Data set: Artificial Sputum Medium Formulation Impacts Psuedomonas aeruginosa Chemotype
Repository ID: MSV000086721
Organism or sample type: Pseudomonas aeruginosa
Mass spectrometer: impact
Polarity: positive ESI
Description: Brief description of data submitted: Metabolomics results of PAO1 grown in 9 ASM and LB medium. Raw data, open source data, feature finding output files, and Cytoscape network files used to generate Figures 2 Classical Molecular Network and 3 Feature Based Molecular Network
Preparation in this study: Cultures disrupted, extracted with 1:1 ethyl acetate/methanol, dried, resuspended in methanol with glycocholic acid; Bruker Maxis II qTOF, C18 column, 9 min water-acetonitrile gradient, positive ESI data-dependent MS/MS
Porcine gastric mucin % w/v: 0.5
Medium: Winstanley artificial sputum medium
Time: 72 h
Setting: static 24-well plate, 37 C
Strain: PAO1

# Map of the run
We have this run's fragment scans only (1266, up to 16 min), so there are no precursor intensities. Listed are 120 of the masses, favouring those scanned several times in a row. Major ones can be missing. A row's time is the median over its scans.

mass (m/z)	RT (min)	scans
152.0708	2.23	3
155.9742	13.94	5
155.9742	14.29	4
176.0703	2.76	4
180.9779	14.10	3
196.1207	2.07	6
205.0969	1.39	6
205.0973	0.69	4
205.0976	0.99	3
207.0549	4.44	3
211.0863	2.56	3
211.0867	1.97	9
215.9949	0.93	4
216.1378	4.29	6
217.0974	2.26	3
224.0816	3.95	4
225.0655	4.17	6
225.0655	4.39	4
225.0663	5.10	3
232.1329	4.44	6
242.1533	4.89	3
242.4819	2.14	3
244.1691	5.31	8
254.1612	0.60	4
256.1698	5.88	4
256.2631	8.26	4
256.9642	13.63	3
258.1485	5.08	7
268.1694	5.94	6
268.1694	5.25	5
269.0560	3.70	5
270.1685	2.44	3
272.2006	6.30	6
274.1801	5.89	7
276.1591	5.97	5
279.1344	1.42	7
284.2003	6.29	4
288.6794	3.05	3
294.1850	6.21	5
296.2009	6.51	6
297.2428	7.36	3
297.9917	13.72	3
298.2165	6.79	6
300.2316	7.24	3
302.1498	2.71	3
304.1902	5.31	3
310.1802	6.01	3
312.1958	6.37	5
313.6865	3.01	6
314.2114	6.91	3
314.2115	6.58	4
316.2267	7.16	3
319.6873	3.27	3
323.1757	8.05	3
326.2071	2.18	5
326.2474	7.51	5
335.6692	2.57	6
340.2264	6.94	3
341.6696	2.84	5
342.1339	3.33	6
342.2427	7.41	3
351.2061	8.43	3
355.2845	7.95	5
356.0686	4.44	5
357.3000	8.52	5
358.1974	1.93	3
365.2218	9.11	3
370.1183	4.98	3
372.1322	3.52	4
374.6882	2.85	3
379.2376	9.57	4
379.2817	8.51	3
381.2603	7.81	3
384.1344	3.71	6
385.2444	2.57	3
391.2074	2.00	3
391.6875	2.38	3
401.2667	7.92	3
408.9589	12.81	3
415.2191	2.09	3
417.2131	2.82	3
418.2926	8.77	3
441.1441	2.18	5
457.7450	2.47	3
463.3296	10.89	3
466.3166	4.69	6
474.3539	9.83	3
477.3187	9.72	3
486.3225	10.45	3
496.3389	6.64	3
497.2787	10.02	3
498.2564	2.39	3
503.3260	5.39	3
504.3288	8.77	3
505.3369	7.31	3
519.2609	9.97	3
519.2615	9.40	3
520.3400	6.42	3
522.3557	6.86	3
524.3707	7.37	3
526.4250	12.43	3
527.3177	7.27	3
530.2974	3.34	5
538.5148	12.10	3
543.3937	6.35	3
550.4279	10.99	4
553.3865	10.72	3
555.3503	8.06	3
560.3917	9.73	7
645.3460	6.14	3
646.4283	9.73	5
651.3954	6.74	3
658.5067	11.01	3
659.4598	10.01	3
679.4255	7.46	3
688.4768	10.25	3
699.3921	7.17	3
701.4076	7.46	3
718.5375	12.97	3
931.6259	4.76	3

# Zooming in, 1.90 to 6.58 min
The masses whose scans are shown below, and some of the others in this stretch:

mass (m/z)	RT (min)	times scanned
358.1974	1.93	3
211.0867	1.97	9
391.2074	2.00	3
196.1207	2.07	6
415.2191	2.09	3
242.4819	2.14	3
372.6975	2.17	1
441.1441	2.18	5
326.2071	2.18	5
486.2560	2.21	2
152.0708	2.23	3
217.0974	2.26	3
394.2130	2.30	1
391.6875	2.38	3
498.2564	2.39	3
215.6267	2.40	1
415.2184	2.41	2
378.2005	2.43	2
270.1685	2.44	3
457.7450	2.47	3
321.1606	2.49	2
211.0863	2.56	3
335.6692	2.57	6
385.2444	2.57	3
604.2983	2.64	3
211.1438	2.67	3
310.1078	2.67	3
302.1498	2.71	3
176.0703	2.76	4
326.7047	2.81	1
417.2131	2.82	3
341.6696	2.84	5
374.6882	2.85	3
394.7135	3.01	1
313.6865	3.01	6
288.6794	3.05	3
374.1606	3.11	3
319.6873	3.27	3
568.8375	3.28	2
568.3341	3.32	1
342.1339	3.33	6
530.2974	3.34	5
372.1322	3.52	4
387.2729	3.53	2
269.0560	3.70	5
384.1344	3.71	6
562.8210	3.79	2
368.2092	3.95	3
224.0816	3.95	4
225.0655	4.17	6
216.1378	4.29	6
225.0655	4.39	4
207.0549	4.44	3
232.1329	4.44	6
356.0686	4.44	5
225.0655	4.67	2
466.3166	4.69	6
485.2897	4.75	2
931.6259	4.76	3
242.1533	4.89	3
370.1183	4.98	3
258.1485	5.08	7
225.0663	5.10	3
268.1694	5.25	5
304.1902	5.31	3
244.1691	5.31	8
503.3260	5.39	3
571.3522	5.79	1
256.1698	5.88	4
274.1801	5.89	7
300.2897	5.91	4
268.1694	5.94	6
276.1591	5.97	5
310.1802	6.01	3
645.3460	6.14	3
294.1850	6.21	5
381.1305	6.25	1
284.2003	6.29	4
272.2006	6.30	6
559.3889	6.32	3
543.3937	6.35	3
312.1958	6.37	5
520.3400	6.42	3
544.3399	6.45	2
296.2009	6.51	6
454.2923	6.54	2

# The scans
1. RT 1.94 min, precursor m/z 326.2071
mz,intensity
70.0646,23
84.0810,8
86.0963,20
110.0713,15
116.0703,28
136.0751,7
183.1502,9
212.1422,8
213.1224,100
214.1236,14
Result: [M+H]+ of C16H27N3O4; a weak lead is Ile-Pro-Pro, CCC(C)C(N)C(=O)N1CCCC1C(=O)N1CCCC1C(=O)O or something close to it.
Possible structures for C16H27N3O4 [M+H]+ (probability):
  0.25 Ile-Pro-Pro, CCC(C)C(N)C(=O)N1CCCC1C(=O)N1CCCC1C(=O)O
  0.18 Leu-Pro-Pro, CC(C)CC(N)C(=O)N1CCCC1C(=O)N1CCCC1C(=O)O
  0.57 none of these
Peaks:
  70.0646: C4H8N+
  84.0810: C5H10N+
  86.0963: C5H12N+
  110.0713: C5H8N3+
  116.0703: C5H10NO2+
  136.0751: C8H10NO+
  212.1422: C15H18N+
  213.1224: C10H17N2O3+

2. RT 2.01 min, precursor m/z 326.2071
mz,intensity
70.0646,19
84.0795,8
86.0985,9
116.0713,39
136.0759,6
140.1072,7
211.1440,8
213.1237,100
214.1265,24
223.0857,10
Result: C16H28N3O4+; most likely C16H27N3O4 as [M+H]+. No structure assigned.
Possible structures for C16H27N3O4 [M+H]+ (probability):
  0.35 Ile-Pro-Pro, CCC(C)C(N)C(=O)N1CCCC1C(=O)N1CCCC1C(=O)O
  0.31 Leu-Pro-Pro, CC(C)CC(N)C(=O)N1CCCC1C(=O)N1CCCC1C(=O)O
  0.34 none of these
Peaks:
  70.0646: C4H8N+
  116.0713: C5H10NO2+
  136.0759: C8H10NO+
  140.1072: C8H14NO+
  211.1440: C11H19N2O2+
  213.1237: C10H17N2O3+

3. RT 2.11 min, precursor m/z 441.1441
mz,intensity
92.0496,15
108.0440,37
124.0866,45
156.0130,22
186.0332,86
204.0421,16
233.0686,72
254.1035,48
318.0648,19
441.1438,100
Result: Likely Cc1cc(C)nc(NS(=O)(=O)c2ccc(NC3OC(CO)C(O)C(O)C3O)cc2)n1 (C18H24N4O7S, [M+H]+).
Possible structures for C18H24N4O7S [M+H]+ (probability):
  0.75 Cc1cc(C)nc(NS(=O)(=O)c2ccc(NC3OC(CO)C(O)C(O)C3O)cc2)n1
  0.25 none of these
Peaks:
  92.0496: C6H6N+
  108.0440: C6H6NO+
  124.0866: C6H10N3+ from *Nc1nc(C)cc(C)n1
  156.0130: C2H6NO7+
  204.0421: C6H10N3O3S+
  233.0686: C7H13N4O3S+
  318.0648: C12H16NO7S+ from *S(=O)(=O)c1ccc(NC2OC(CO)C(O)C(O)C2O)cc1
  441.1438: C18H25N4O7S+ precursor

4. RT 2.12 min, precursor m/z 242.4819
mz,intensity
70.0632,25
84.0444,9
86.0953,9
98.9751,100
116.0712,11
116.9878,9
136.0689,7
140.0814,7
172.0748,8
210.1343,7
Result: No formula scored well. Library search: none.

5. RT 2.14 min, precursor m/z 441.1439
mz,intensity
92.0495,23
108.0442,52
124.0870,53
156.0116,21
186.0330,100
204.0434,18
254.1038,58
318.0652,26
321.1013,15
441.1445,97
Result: Likely Cc1cc(C)nc(NS(=O)(=O)c2ccc(NC3OC(CO)C(O)C(O)C3O)cc2)n1 (C18H24N4O7S, [M+H]+).
Possible structures for C18H24N4O7S [M+H]+ (probability):
  0.77 Cc1cc(C)nc(NS(=O)(=O)c2ccc(NC3OC(CO)C(O)C(O)C3O)cc2)n1
  0.23 none of these
Peaks:
  92.0495: C6H6N+
  108.0442: C6H6NO+
  124.0870: C6H10N3+ from *Nc1nc(C)cc(C)n1
  156.0116: C6H6NO2S+
  318.0652: C12H16NO7S+ from *S(=O)(=O)c1ccc(NC2OC(CO)C(O)C(O)C2O)cc1
  441.1445: C18H25N4O7S+ precursor

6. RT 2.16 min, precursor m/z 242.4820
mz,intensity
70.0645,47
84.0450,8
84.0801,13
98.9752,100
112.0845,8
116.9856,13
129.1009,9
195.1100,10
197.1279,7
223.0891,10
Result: No formula scored well. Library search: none.

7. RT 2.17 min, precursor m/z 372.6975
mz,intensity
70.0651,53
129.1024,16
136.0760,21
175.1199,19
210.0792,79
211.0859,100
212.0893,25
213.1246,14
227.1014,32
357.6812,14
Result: By mass alone: 136.0760 C8H10NO+, 70.0651 C4H8N+. Possible markers: 136.0760 (tyrosine immonium), 70.0651 (proline immonium). No formula scored well. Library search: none.

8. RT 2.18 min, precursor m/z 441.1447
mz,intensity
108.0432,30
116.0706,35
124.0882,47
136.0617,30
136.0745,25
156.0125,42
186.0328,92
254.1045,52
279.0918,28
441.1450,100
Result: Likely Cc1cc(C)nc(NS(=O)(=O)c2ccc(NC3OC(CO)C(O)C(O)C3O)cc2)n1 (C18H24N4O7S, [M+H]+).
Possible structures for C18H24N4O7S [M+H]+ (probability):
  0.71 Cc1cc(C)nc(NS(=O)(=O)c2ccc(NC3OC(CO)C(O)C(O)C3O)cc2)n1
  0.29 none of these
Peaks:
  116.0706: C5H10NO2+
  254.1045: C9H20NO5S+
  441.1450: C18H25N4O7S+ precursor

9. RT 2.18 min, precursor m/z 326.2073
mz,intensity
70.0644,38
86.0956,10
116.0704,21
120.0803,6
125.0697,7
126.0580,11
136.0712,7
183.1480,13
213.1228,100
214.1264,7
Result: [M+H]+ of C16H27N3O4; a weak lead is Ile-Pro-Pro, CCC(C)C(N)C(=O)N1CCCC1C(=O)N1CCCC1C(=O)O or something close to it. Likely class: Polypeptides.
Possible structures for C16H27N3O4 [M+H]+ (probability):
  0.33 Ile-Pro-Pro, CCC(C)C(N)C(=O)N1CCCC1C(=O)N1CCCC1C(=O)O
  0.30 Leu-Pro-Pro, CC(C)CC(N)C(=O)N1CCCC1C(=O)N1CCCC1C(=O)O
  0.37 none of these
Peaks:
  70.0644: C4H8N+
  86.0956: C5H12N+
  116.0704: C5H10NO2+
  120.0803: C8H10N+
  125.0697: C6H9N2O+
  136.0712: C3H10N3O3+
  183.1480: C10H19N2O+
  213.1228: C10H17N2O3+

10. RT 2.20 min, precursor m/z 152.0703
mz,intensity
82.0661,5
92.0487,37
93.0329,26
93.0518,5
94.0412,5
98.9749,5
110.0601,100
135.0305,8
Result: Likely Acetaminophen, CC(=O)Nc1ccc(O)cc1 (C8H9NO2, [M+H]+).
Possible structures for C8H9NO2 [M+H]+ (probability):
  0.89 Acetaminophen, CC(=O)Nc1ccc(O)cc1
  0.11 none of these
Peaks:
  92.0487: C6H6N+
  93.0329: C6H5O+ from *c1ccc(O)cc1
  110.0601: C6H8NO+

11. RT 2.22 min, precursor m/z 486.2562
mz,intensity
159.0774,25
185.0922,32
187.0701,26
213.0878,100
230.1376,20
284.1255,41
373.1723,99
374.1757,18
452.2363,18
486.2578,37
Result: C21H36N5O8+; most likely C21H35N5O8 as [M+H]+. No structure assigned.
Peaks:
  185.0922: C8H13N2O3+
  187.0701: C7H11N2O4+
  213.0878: C9H13N2O4+
  230.1376: C11H20NO4+
  373.1723: C15H25N4O7+
  486.2578: C21H36N5O8+ precursor

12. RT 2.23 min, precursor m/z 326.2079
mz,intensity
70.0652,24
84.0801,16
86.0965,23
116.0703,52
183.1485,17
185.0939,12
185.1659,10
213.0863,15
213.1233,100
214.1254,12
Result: [M+H]+ of C16H27N3O4; a weak lead is Ile-Pro-Pro, CCC(C)C(N)C(=O)N1CCCC1C(=O)N1CCCC1C(=O)O or something close to it.
Possible structures for C16H27N3O4 [M+H]+ (probability):
  0.39 Ile-Pro-Pro, CCC(C)C(N)C(=O)N1CCCC1C(=O)N1CCCC1C(=O)O
  0.28 Leu-Pro-Pro, CC(C)CC(N)C(=O)N1CCCC1C(=O)N1CCCC1C(=O)O
  0.33 none of these
Peaks:
  70.0652: C4H8N+
  84.0801: C5H10N+
  86.0965: C5H12N+
  116.0703: C5H10NO2+
  183.1485: C10H19N2O+
  213.0863: C9H13N2O4+
  213.1233: C10H17N2O3+

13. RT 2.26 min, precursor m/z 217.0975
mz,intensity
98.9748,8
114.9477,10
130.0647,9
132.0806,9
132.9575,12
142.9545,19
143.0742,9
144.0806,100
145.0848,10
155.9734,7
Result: C12H13N2O2+; most likely C12H12N2O2 as [M+H]+. No structure assigned.
Possible structures for C12H12N2O2 [M+H]+ (probability):
  0.27 N-[2-(1H-indol-3-yl)ethyl]-2-oxoacetamide, O=CC(=O)NCCc1c[nH]c2ccccc12
  0.07 O=CN(C=O)CCc1c[nH]c2ccccc12 (in silico)
  0.66 none of these
Peaks:
  130.0647: C9H8N+
  132.0806: C9H10N+
  144.0806: C10H10N+

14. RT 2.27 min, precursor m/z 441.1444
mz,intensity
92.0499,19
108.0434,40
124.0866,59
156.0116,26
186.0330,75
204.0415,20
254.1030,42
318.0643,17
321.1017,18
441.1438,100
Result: Likely Cc1cc(C)nc(NS(=O)(=O)c2ccc(NC3OC(CO)C(O)C(O)C3O)cc2)n1 (C18H24N4O7S, [M+H]+). Likely class: Benzene and substituted derivatives.
Possible structures for C18H24N4O7S [M+H]+ (probability):
  0.75 Cc1cc(C)nc(NS(=O)(=O)c2ccc(NC3OC(CO)C(O)C(O)C3O)cc2)n1
  0.25 none of these
Peaks:
  92.0499: C6H6N+
  108.0434: C6H6NO+
  124.0866: C6H10N3+ from *Nc1nc(C)cc(C)n1
  156.0116: C6H6NO2S+
  254.1030: C12H16NO5+ from *c1ccc(NC2OC(CO)C(O)C(O)C2O)cc1
  318.0643: C12H16NO7S+ from *S(=O)(=O)c1ccc(NC2OC(CO)C(O)C(O)C2O)cc1
  441.1438: C18H25N4O7S+ precursor

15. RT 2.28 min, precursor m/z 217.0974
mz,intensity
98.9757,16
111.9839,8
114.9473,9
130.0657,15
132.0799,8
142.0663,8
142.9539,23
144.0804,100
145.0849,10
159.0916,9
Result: C12H13N2O2+; most likely C12H12N2O2 as [M+H]+. No structure assigned. Likely class: Indoles and derivatives.
Possible structures for C12H12N2O2 [M+H]+ (probability):
  0.27 N-[2-(1H-indol-3-yl)ethyl]-2-oxoacetamide, O=CC(=O)NCCc1c[nH]c2ccccc12
  0.07 O=CN(C=O)CCc1c[nH]c2ccccc12 (in silico)
  0.66 none of these
Peaks:
  130.0657: C9H8N+
  132.0799: C9H10N+
  144.0804: C10H10N+
  159.0916: C10H11N2+

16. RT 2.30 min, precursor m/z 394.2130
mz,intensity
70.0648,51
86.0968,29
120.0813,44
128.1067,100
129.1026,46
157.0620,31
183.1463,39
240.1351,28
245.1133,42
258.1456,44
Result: By mass alone: 129.1026 C6H13N2O+, 120.0813 C8H10N+, 86.0968 C5H12N+, 70.0648 C4H8N+. Possible markers: 120.0813 (phenylalanine immonium), 86.0968 (leucine or isoleucine immonium), 70.0648 (proline immonium). No formula scored well. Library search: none.

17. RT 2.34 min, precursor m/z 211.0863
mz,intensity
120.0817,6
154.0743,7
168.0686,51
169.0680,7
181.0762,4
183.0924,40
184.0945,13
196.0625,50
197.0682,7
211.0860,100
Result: Likely Pyocyanin, C[n+]1c2ccccc2nc2c([O-])cccc21 (C13H10N2O, [M+H]+).
Possible structures for C13H10N2O [M+H]+ (probability):
  0.87 Pyocyanin, C[n+]1c2ccccc2nc2c([O-])cccc21
  0.13 none of these
Peaks:
  168.0686: C11H8N2+•
  181.0762: C12H9N2+
  183.0924: C12H11N2+
  196.0625: C12H8N2O+•
  211.0860: C13H11N2O+ precursor

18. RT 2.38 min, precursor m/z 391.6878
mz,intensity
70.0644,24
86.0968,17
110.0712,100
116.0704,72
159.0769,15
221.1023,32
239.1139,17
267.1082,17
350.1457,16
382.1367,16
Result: By mass alone: 116.0704 C5H10NO2+, 86.0968 C5H12N+, 70.0644 C4H8N+. Possible markers: 86.0968 (leucine or isoleucine immonium), 70.0644 (proline immonium). No formula scored well. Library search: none.

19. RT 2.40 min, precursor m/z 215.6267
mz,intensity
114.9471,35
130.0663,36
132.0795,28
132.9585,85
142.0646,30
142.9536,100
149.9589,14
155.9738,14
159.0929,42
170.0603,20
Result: No formula scored well. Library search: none.

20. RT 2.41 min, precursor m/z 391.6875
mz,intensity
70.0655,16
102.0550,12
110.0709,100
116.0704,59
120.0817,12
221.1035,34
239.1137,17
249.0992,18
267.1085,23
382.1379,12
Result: By mass alone: 116.0704 C5H10NO2+, 102.0550 C4H8NO2+, 70.0655 C4H8N+. Possible markers: 70.0655 (proline immonium). No formula scored well. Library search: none.

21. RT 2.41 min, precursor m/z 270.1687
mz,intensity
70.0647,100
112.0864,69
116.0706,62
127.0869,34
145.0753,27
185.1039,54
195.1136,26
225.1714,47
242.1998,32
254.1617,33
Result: By mass alone: 145.0753 C9H9N2+, 116.0706 C5H10NO2+, 70.0647 C4H8N+. Possible markers: 70.0647 (proline immonium). No formula scored well. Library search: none.

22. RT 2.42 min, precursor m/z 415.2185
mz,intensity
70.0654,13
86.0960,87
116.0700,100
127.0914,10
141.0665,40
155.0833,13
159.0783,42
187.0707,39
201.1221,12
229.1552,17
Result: C18H31N4O7+; most likely C18H30N4O7 as [M+H]+. No structure assigned.
Peaks:
  70.0654: C4H8N+
  86.0960: C5H12N+
  116.0700: C5H10NO2+
  141.0665: C6H9N2O2+
  159.0783: C9H9N3+•
  187.0707: C7H11N2O4+
  201.1221: C9H17N2O3+
  229.1552: C11H21N2O3+

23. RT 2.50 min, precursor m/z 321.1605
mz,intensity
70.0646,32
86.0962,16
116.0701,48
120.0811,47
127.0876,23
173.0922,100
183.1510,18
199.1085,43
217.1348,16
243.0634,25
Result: By mass alone: 120.0811 C8H10N+, 116.0701 C5H10NO2+, 86.0962 C5H12N+, 70.0646 C4H8N+. Possible markers: 120.0811 (phenylalanine immonium), 86.0962 (leucine or isoleucine immonium), 70.0646 (proline immonium). No formula scored well. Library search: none.

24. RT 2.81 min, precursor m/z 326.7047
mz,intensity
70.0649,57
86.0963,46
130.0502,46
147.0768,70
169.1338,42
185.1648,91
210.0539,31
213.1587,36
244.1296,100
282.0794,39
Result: By mass alone: 86.0963 C5H12N+, 70.0649 C4H8N+. Possible markers: 86.0963 (leucine or isoleucine immonium), 70.0649 (proline immonium). No formula scored well. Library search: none.

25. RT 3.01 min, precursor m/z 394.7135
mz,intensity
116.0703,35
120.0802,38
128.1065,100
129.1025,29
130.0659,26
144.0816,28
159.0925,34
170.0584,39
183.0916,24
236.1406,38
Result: By mass alone: 144.0816 C10H10N+, 130.0659 C9H8N+, 129.1025 C6H13N2O+, 120.0802 C8H10N+, 116.0703 C5H10NO2+. Possible markers: 130.0659 (indole methylene), 120.0802 (phenylalanine immonium). No formula scored well. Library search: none.

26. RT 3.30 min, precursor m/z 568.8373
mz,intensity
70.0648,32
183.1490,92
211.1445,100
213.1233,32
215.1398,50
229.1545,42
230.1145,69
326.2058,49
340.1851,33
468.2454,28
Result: By mass alone: 70.0648 C4H8N+. Possible markers: 70.0648 (proline immonium). No formula scored well. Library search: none.

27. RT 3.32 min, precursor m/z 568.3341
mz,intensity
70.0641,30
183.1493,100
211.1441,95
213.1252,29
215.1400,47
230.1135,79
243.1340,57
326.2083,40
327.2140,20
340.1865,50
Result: Ion formula probably C27H46N5O8+.
Possible structures for C27H45N5O8 [M+H]+ (probability):
  0.10 CCC(C)C(NC(=O)C1CCCN1)C(=O)NC(CCC(=O)O)C(=O)NC(CC(C)C)C(=O)N1CCCC1C(=O)O (in silico)
  0.90 none of these
Peaks:
  70.0641: C4H8N+
  183.1493: C10H19N2O+
  211.1441: C11H19N2O2+
  213.1252: C13H15N3+•
  215.1400: C10H19N2O3+
  230.1135: C9H16N3O4+
  243.1340: C11H19N2O4+
  340.1865: C16H26N3O5+

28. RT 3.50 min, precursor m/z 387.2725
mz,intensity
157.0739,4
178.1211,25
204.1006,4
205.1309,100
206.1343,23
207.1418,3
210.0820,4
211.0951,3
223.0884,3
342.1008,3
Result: Ion formula probably C20H36N4NaO2+. A better scan would help confirm this.
Peaks:
  157.0739: C8H10N2Na+
  205.1309: C10H18N2NaO+

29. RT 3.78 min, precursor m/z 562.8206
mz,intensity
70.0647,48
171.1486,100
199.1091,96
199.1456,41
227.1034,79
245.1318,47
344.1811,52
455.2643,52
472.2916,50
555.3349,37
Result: By mass alone: 70.0647 C4H8N+. Possible markers: 70.0647 (proline immonium). No formula scored well. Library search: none.

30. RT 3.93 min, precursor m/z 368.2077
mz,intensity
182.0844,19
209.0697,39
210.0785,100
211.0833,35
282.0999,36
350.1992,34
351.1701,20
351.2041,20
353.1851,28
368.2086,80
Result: No formula scored well. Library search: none.

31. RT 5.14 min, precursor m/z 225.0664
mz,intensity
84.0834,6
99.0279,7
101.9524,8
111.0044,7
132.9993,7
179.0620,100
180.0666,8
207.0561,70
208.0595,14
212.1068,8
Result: Composition C13H9N2O2+; not identified further. A better scan would help confirm this.

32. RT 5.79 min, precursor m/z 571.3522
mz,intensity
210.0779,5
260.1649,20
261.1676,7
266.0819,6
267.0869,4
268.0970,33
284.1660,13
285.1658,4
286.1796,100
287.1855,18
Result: Ion formula probably C36H47N2O4+. This ion alone may not settle the call.
Peaks:
  260.1649: C16H22NO2+
  266.0819: C16H12NO3+
  268.0970: C16H14NO3+
  286.1796: C18H24NO2+

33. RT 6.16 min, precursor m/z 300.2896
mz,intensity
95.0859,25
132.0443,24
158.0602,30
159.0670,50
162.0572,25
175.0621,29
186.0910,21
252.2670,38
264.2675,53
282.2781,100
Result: Composition C18H38NO2+; not identified further.

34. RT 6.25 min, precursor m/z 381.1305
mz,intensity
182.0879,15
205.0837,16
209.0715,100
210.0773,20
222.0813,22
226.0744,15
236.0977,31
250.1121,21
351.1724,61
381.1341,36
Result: No formula scored well. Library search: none.

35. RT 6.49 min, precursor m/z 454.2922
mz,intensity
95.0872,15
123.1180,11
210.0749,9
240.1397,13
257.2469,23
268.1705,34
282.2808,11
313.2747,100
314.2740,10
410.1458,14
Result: Ion formula probably C21H45NO7P+. Likely class: Glycerophospholipids. A better scan would help confirm this.
Peaks:
  210.0749: C10H12NO4+
  257.2469: C16H33O2+
  313.2747: C19H37O3+

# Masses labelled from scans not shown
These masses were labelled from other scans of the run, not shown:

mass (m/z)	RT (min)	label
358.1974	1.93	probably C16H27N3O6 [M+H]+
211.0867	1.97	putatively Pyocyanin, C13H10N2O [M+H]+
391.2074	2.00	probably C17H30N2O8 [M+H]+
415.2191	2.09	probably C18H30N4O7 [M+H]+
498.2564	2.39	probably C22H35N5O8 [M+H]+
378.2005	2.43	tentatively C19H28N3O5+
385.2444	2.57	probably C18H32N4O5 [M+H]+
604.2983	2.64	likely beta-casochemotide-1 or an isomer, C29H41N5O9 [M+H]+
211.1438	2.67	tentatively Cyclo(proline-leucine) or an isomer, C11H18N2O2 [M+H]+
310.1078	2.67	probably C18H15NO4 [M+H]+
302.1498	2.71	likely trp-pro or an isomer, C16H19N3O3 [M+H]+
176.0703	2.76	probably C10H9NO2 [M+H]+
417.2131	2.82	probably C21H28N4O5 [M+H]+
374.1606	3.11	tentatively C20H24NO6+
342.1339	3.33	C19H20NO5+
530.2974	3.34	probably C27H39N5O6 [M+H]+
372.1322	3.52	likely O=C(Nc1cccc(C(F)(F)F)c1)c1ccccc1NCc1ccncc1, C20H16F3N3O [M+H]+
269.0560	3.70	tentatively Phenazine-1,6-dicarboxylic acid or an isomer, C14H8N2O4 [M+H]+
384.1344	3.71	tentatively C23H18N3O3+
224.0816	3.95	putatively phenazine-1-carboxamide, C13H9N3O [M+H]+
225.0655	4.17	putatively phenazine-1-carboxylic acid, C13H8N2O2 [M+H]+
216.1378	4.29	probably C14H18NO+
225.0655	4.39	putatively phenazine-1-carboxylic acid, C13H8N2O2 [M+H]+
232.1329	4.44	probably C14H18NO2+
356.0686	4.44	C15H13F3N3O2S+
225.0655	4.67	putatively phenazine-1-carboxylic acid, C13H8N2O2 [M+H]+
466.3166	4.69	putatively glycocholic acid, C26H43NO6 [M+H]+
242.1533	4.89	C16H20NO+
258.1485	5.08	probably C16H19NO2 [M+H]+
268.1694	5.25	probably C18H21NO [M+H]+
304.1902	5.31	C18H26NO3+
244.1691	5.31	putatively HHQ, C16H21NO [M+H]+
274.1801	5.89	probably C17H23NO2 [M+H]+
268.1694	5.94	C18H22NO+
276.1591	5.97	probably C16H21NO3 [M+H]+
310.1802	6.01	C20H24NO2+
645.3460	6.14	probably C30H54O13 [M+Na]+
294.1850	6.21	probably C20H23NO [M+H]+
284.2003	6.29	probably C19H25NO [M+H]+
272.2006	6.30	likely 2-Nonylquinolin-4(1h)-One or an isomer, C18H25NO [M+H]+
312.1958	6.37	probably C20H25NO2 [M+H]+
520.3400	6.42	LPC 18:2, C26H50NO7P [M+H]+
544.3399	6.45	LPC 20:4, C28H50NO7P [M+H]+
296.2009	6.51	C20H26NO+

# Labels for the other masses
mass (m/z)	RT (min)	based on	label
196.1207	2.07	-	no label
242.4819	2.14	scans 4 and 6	no label
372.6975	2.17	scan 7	no label
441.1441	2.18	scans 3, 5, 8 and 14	likely Cc1cc(C)nc(NS(=O)(=O)c2ccc(NC3OC(CO)C(O)C(O)C3O)cc2)n1, C18H24N4O7S [M+H]+
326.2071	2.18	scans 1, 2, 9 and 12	tentatively Ile-Pro-Pro or an isomer, C16H27N3O4 [M+H]+
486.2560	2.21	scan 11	probably C21H35N5O8 [M+H]+
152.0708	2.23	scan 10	likely Acetaminophen, C8H9NO2 [M+H]+
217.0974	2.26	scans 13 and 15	probably C12H12N2O2 [M+H]+
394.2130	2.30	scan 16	no label
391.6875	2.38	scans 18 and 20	no label
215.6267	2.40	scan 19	no label
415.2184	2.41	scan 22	probably C18H30N4O7 [M+H]+
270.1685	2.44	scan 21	no label
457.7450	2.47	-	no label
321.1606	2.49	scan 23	no label
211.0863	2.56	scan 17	likely Pyocyanin, C13H10N2O [M+H]+
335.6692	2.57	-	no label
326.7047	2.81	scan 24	no label
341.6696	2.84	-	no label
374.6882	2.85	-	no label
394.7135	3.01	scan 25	no label
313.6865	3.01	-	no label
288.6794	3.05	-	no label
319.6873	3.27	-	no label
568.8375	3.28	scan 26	no label
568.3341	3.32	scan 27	tentatively C27H46N5O8+
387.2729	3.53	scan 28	tentatively C20H36N4NaO2+
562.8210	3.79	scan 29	no label
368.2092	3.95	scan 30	no label
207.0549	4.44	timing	probably [M+H-H2O]+ of the molecule that gives 225.0655 (putatively phenazine-1-carboxylic acid)
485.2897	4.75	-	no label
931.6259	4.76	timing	probably [2M+H]+ of the molecule that gives 466.3166 (putatively glycocholic acid)
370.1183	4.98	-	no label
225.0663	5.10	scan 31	probably C13H9N2O2+
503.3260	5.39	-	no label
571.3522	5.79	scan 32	tentatively C36H47N2O4+
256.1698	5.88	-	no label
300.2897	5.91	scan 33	probably C18H38NO2+
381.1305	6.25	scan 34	no label
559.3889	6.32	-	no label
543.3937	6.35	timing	probably [2M+H]+ of the molecule that gives 272.2006 (likely 2-Nonylquinolin-4(1h)-One or an isomer)
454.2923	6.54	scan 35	tentatively C21H45NO7P+

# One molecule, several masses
- At 4.39 min, 2 masses probably come from one molecule, putatively phenazine-1-carboxylic acid (C13H8N2O2): 225.0655 [M+H]+ and 207.0549 [M+H-H2O]+.
- At 4.69 min, 2 masses probably come from one molecule, putatively glycocholic acid (C26H43NO6): 466.3166 [M+H]+ and 931.6259 [2M+H]+.
- At 6.30 min, 2 masses probably come from one molecule, likely 2-Nonylquinolin-4(1h)-One or an isomer (C18H25NO): 272.2006 [M+H]+ and 543.3937 [2M+H]+.